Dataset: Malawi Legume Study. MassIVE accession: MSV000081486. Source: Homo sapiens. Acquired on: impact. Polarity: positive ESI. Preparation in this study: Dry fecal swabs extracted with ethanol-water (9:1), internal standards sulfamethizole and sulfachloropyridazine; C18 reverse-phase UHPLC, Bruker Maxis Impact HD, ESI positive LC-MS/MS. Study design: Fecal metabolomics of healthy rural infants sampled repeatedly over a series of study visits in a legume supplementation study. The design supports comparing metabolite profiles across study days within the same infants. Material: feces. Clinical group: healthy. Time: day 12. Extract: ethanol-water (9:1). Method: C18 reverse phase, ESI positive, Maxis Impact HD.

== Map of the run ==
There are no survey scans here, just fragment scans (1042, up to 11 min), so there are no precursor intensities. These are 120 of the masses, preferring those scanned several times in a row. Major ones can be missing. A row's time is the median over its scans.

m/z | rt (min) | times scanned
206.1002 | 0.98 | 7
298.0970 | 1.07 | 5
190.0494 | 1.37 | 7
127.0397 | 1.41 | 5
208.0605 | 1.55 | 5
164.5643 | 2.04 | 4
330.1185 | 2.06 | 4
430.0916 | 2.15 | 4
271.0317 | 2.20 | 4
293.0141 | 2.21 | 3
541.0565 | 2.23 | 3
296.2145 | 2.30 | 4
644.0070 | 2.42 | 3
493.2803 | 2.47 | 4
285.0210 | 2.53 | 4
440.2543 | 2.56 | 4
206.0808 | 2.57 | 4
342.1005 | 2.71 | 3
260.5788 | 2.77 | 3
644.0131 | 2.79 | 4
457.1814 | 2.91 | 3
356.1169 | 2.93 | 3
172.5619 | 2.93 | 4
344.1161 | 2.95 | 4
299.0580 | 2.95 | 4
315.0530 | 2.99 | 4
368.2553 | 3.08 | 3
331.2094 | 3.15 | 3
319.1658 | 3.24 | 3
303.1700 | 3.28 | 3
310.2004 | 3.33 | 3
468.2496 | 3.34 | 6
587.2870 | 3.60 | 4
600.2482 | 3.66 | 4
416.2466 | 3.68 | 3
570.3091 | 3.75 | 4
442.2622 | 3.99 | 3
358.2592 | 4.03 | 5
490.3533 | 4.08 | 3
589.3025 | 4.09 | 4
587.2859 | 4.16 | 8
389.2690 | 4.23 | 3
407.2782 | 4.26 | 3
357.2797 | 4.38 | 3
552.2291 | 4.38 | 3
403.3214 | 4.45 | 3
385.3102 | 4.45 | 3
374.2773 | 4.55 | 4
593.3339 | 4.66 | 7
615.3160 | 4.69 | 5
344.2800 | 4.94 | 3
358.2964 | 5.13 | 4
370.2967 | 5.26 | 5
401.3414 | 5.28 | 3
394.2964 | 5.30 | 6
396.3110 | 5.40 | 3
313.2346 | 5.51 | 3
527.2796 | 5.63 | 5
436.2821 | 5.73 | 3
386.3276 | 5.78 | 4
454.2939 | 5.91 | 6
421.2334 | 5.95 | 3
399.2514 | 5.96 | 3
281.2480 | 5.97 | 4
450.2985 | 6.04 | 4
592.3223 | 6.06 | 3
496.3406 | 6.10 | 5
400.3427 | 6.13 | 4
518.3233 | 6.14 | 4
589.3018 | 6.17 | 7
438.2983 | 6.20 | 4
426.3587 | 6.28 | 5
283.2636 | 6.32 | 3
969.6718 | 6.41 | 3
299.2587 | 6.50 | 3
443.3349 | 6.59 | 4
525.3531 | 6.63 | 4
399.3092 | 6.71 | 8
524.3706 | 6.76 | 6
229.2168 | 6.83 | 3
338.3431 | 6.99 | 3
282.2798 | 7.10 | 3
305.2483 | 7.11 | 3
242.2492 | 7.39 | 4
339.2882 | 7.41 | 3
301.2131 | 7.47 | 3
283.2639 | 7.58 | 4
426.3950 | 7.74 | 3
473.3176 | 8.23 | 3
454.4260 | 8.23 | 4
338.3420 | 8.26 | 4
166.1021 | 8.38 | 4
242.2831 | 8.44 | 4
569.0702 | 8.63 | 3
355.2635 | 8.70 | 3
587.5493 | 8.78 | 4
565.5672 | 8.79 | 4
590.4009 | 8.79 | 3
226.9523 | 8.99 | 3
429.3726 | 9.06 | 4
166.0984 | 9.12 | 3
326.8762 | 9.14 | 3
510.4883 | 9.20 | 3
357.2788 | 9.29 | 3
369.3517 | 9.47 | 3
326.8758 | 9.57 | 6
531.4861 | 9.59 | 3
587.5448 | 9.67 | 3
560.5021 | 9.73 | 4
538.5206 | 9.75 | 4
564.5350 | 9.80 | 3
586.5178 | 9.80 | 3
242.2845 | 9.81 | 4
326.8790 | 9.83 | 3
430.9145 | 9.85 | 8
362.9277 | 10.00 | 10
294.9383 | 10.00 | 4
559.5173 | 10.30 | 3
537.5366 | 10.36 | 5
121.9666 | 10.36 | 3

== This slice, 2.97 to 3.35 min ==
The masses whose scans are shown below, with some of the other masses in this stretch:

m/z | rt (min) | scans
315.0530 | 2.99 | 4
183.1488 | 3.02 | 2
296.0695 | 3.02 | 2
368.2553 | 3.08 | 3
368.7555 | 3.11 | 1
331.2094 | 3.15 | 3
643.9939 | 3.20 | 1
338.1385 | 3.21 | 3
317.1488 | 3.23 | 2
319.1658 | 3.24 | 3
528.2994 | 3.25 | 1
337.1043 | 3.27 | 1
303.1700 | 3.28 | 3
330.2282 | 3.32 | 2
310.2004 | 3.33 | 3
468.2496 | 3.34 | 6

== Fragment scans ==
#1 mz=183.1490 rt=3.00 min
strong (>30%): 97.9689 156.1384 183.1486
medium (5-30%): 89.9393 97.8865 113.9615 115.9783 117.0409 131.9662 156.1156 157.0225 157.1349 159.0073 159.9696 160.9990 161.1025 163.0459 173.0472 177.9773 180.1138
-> Composition C10H19N2O+; not identified further. A better scan would help confirm this.

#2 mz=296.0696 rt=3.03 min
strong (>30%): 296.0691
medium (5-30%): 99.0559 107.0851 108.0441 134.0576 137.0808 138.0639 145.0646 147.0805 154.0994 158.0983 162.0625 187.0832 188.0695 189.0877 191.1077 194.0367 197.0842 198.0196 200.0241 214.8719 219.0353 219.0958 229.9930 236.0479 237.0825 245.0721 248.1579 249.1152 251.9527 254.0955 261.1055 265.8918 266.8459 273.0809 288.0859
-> [M+H]+ of C12H13N3O4S; best candidate, uncertain: Acetyl-sulfamethoxazole, CC(=O)Nc1ccc(S(=O)(=O)Nc2cc(C)on2)cc1.

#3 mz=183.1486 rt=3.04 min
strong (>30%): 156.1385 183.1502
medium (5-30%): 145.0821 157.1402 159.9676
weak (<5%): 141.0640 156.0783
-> Ion C10H19N2O+, likely [M+H]+ of C10H18N2O; structure open. A better scan would help confirm this. Estimated probability 0.87.
Fragment ions:
  183.1502: C10H19N2O+ precursor
  156.1385: C9H18NO+ (HCN lost)

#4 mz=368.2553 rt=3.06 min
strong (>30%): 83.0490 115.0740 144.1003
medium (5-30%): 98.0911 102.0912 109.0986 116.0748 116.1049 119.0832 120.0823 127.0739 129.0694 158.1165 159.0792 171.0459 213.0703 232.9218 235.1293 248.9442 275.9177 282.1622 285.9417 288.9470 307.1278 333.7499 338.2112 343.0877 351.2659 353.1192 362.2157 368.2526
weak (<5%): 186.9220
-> Best ion formula, uncertain: C19H34N3O4+. A better scan would help confirm this. Estimated probability 0.78.
Fragment ions:
  368.2526: C19H34N3O4+ precursor
  158.1165: C8H16NO2+
  129.0694: C10H9+
  102.0912: C5H12NO+
  83.0490: C5H7O+

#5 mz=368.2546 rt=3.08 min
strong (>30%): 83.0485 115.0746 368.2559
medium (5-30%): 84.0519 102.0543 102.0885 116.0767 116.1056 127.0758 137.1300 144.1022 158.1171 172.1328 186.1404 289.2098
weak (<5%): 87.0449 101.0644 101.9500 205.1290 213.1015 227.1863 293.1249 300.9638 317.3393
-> Best ion formula, uncertain: C19H34N3O4+. A better scan would help confirm this. Estimated probability 0.79.
Fragment ions:
  368.2559: C19H34N3O4+ precursor
  172.1328: C9H18NO2+
  158.1171: C8H16NO2+
  144.1022: C7H14NO2+
  127.0758: C7H11O2+
  115.0746: C6H11O2+
  102.0543: C4H8NO2+
  87.0449: C4H7O2+
  83.0485: C5H7O+

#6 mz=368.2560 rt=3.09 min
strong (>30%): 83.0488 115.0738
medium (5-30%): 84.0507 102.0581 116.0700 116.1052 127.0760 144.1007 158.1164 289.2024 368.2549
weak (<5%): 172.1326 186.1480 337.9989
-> Best ion formula, uncertain: C19H34N3O4+. A better scan would help confirm this. Estimated probability 0.77.
Fragment ions:
  368.2549: C19H34N3O4+ precursor
  186.1480: C10H20NO2+
  172.1326: C9H18NO2+
  158.1164: C8H16NO2+
  144.1007: C7H14NO2+
  127.0760: C7H11O2+
  116.0700: C5H10NO2+
  83.0488: C5H7O+

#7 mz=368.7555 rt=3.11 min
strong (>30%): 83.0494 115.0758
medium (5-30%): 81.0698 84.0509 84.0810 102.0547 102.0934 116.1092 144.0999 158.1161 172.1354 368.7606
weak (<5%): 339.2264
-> Small ions: 102.0547 C4H8NO2+, 84.0810 C5H10N+, 81.0698 C6H9+.

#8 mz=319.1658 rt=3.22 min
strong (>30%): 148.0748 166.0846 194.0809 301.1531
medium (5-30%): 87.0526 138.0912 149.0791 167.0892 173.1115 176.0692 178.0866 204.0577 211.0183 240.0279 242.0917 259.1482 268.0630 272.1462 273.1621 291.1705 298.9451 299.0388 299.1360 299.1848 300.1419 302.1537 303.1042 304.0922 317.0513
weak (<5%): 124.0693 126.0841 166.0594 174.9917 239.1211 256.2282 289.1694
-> Ion C17H23N2O4+, likely [M+H]+ of C17H22N2O4; structure open. A better scan would help confirm this. Estimated probability 0.77.
Fragment ions:
  301.1531: C17H21N2O3+ (H2O lost)
  291.1705: C16H23N2O3+ (CO lost)
  273.1621: C16H21N2O2+ (CH2O2 lost)
  194.0809: C10H12NO3+
  178.0866: C10H12NO2+
  148.0748: C9H10NO+
  138.0912: C8H12NO+

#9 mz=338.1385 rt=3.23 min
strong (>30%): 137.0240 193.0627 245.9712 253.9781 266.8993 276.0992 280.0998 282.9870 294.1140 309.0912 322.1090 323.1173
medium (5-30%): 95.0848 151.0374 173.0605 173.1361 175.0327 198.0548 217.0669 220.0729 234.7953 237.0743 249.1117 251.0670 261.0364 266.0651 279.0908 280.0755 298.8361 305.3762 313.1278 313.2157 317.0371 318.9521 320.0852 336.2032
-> Best ion formula, uncertain: C20H20NO4+.

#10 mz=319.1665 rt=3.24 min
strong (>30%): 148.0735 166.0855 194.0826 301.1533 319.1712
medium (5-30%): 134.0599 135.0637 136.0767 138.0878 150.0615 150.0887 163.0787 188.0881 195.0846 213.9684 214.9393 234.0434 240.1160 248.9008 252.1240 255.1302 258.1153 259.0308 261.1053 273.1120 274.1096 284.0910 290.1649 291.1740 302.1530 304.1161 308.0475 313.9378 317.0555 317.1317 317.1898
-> Ion C17H23N2O4+, likely [M+H]+ of C17H22N2O4; structure open. A better scan would help confirm this. Estimated probability 0.73.
Structure candidates for C17H22N2O4 [M+H]+, most likely first:
  CCc1c(Cc2[nH]c(C(=O)O)c(C)c2CC)[nH]c(C(=O)O)c1C (0.17)
  none of these (0.83)
Fragment ions:
  301.1533: C17H21N2O3+ (H2O lost)
  274.1096: C15H16NO4+ (C2H7N lost)
  273.1120: C16H17O4+ (CH6N2 lost)
  252.1240: C13H18NO4+ (C4H5N lost)
  194.0826: C10H12NO3+
  166.0855: C9H12NO2+
  136.0767: C8H10NO+
  134.0599: C8H8NO+

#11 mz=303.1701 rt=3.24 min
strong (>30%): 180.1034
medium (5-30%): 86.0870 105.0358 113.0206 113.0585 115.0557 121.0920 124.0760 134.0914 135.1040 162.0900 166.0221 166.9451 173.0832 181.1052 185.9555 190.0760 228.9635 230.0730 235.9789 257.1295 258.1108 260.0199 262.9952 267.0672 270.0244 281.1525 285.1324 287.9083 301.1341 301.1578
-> Ion C17H23N2O3+, likely [M+H]+ of C17H22N2O3; structure open. A better scan would help confirm this. Estimated probability 0.77.
Fragment ions:
  258.1108: C15H16NO3+ (C2H7N lost)
  257.1295: C15H17N2O2+ (C2H6O lost)
  180.1034: C10H14NO2+
  124.0760: C7H10NO+
  113.0585: C6H9O2+

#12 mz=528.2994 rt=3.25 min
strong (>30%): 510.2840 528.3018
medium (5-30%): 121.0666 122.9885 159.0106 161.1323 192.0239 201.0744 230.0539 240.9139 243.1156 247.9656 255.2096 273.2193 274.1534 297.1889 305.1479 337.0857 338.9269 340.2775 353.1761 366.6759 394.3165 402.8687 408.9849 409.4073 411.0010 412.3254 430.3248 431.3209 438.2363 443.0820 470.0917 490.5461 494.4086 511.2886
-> Best ion formula, uncertain: C27H46NO7S+.

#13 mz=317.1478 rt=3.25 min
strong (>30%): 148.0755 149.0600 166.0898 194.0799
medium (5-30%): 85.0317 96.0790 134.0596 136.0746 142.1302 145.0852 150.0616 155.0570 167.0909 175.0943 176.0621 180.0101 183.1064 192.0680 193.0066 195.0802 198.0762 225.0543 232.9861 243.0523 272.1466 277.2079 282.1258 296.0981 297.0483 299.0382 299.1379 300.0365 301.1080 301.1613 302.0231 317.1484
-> Composition C17H21N2O4+; not identified further. A better scan would help confirm this. Estimated probability 0.93.
Fragment ions:
  317.1484: C17H21N2O4+ precursor
  299.1379: C17H19N2O3+ (H2O lost)
  225.0543: C14H9O3+
  198.0762: C9H12NO4+
  195.0802: C14H11O+
  194.0799: C10H12NO3+
  149.0600: C9H9O2+
  148.0755: C9H10NO+
  145.0852: C7H13O3+
  136.0746: C8H10NO+
  134.0596: C8H8NO+

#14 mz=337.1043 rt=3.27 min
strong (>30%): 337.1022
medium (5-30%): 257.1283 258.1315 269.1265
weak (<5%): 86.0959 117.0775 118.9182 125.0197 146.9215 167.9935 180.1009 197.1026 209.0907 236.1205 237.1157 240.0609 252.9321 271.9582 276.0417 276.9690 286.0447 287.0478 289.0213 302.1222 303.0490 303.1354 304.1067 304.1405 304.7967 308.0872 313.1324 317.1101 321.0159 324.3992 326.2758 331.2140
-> Small ions: 86.0959 C5H12N+. Formula candidates: C16H21N2O2S2+ 0.11.

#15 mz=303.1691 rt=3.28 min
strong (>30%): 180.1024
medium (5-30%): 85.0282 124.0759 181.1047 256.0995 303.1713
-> Ion C17H23N2O3+, likely [M+H]+ of C17H22N2O3; structure open. A better scan would help confirm this. Estimated probability 0.85.
Fragment ions:
  303.1713: C17H23N2O3+ precursor
  180.1024: C10H14NO2+
  124.0759: C7H10NO+
  85.0282: C4H5O2+

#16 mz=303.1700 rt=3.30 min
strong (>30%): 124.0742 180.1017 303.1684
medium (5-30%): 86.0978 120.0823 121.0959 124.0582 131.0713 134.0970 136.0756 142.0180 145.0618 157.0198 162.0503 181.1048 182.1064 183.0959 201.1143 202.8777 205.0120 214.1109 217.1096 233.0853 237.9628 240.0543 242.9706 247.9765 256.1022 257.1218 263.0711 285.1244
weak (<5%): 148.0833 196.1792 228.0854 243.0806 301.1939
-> Ion C17H23N2O3+, likely [M+H]+ of C17H22N2O3; structure open. A better scan would help confirm this. Estimated probability 0.86.
Fragment ions:
  303.1684: C17H23N2O3+ precursor
  180.1017: C10H14NO2+
  145.0618: C5H9N2O3+
  136.0756: C8H10NO+
  134.0970: C9H12N+
  131.0713: C6H11O3+
  121.0959: C4H13N2O2+

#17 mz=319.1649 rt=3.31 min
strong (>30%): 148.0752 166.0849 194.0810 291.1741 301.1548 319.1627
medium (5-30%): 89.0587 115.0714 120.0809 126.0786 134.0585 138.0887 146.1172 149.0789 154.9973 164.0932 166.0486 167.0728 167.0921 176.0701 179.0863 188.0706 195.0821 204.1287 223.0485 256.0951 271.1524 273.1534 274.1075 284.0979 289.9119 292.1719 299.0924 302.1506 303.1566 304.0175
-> Ion C17H23N2O4+, likely [M+H]+ of C17H22N2O4; structure open. Estimated probability 0.89.
Fragment ions:
  319.1627: C17H23N2O4+ precursor
  301.1548: C17H21N2O3+ (H2O lost)
  274.1075: C15H16NO4+ (C2H7N lost)
  256.0951: C15H14NO3+
  194.0810: C10H12NO3+
  188.0706: C11H10NO2+
  179.0863: C14H11+
  176.0701: C10H10NO2+
  164.0932: C6H14NO4+
  148.0752: C9H10NO+
  146.1172: C7H16NO2+
  120.0809: C8H10N+

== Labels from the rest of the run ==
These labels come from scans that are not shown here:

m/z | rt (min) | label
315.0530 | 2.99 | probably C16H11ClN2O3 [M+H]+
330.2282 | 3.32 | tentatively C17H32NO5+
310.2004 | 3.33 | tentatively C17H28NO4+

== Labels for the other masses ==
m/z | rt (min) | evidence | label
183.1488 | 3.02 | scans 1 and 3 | probably C10H18N2O [M+H]+
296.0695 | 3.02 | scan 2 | tentatively Acetyl-sulfamethoxazole, C12H13N3O4S [M+H]+
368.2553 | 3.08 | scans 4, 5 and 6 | tentatively C19H34N3O4+
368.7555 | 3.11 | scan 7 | no label
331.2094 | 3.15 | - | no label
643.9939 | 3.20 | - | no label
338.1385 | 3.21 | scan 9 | tentatively C20H20NO4+
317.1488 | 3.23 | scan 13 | probably C17H21N2O4+
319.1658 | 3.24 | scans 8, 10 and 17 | probably C17H22N2O4 [M+H]+
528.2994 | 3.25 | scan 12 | tentatively C27H46NO7S+
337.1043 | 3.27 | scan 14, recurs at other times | no label (perhaps background, or a peak's tail)
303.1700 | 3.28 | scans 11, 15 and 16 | probably C17H22N2O3 [M+H]+
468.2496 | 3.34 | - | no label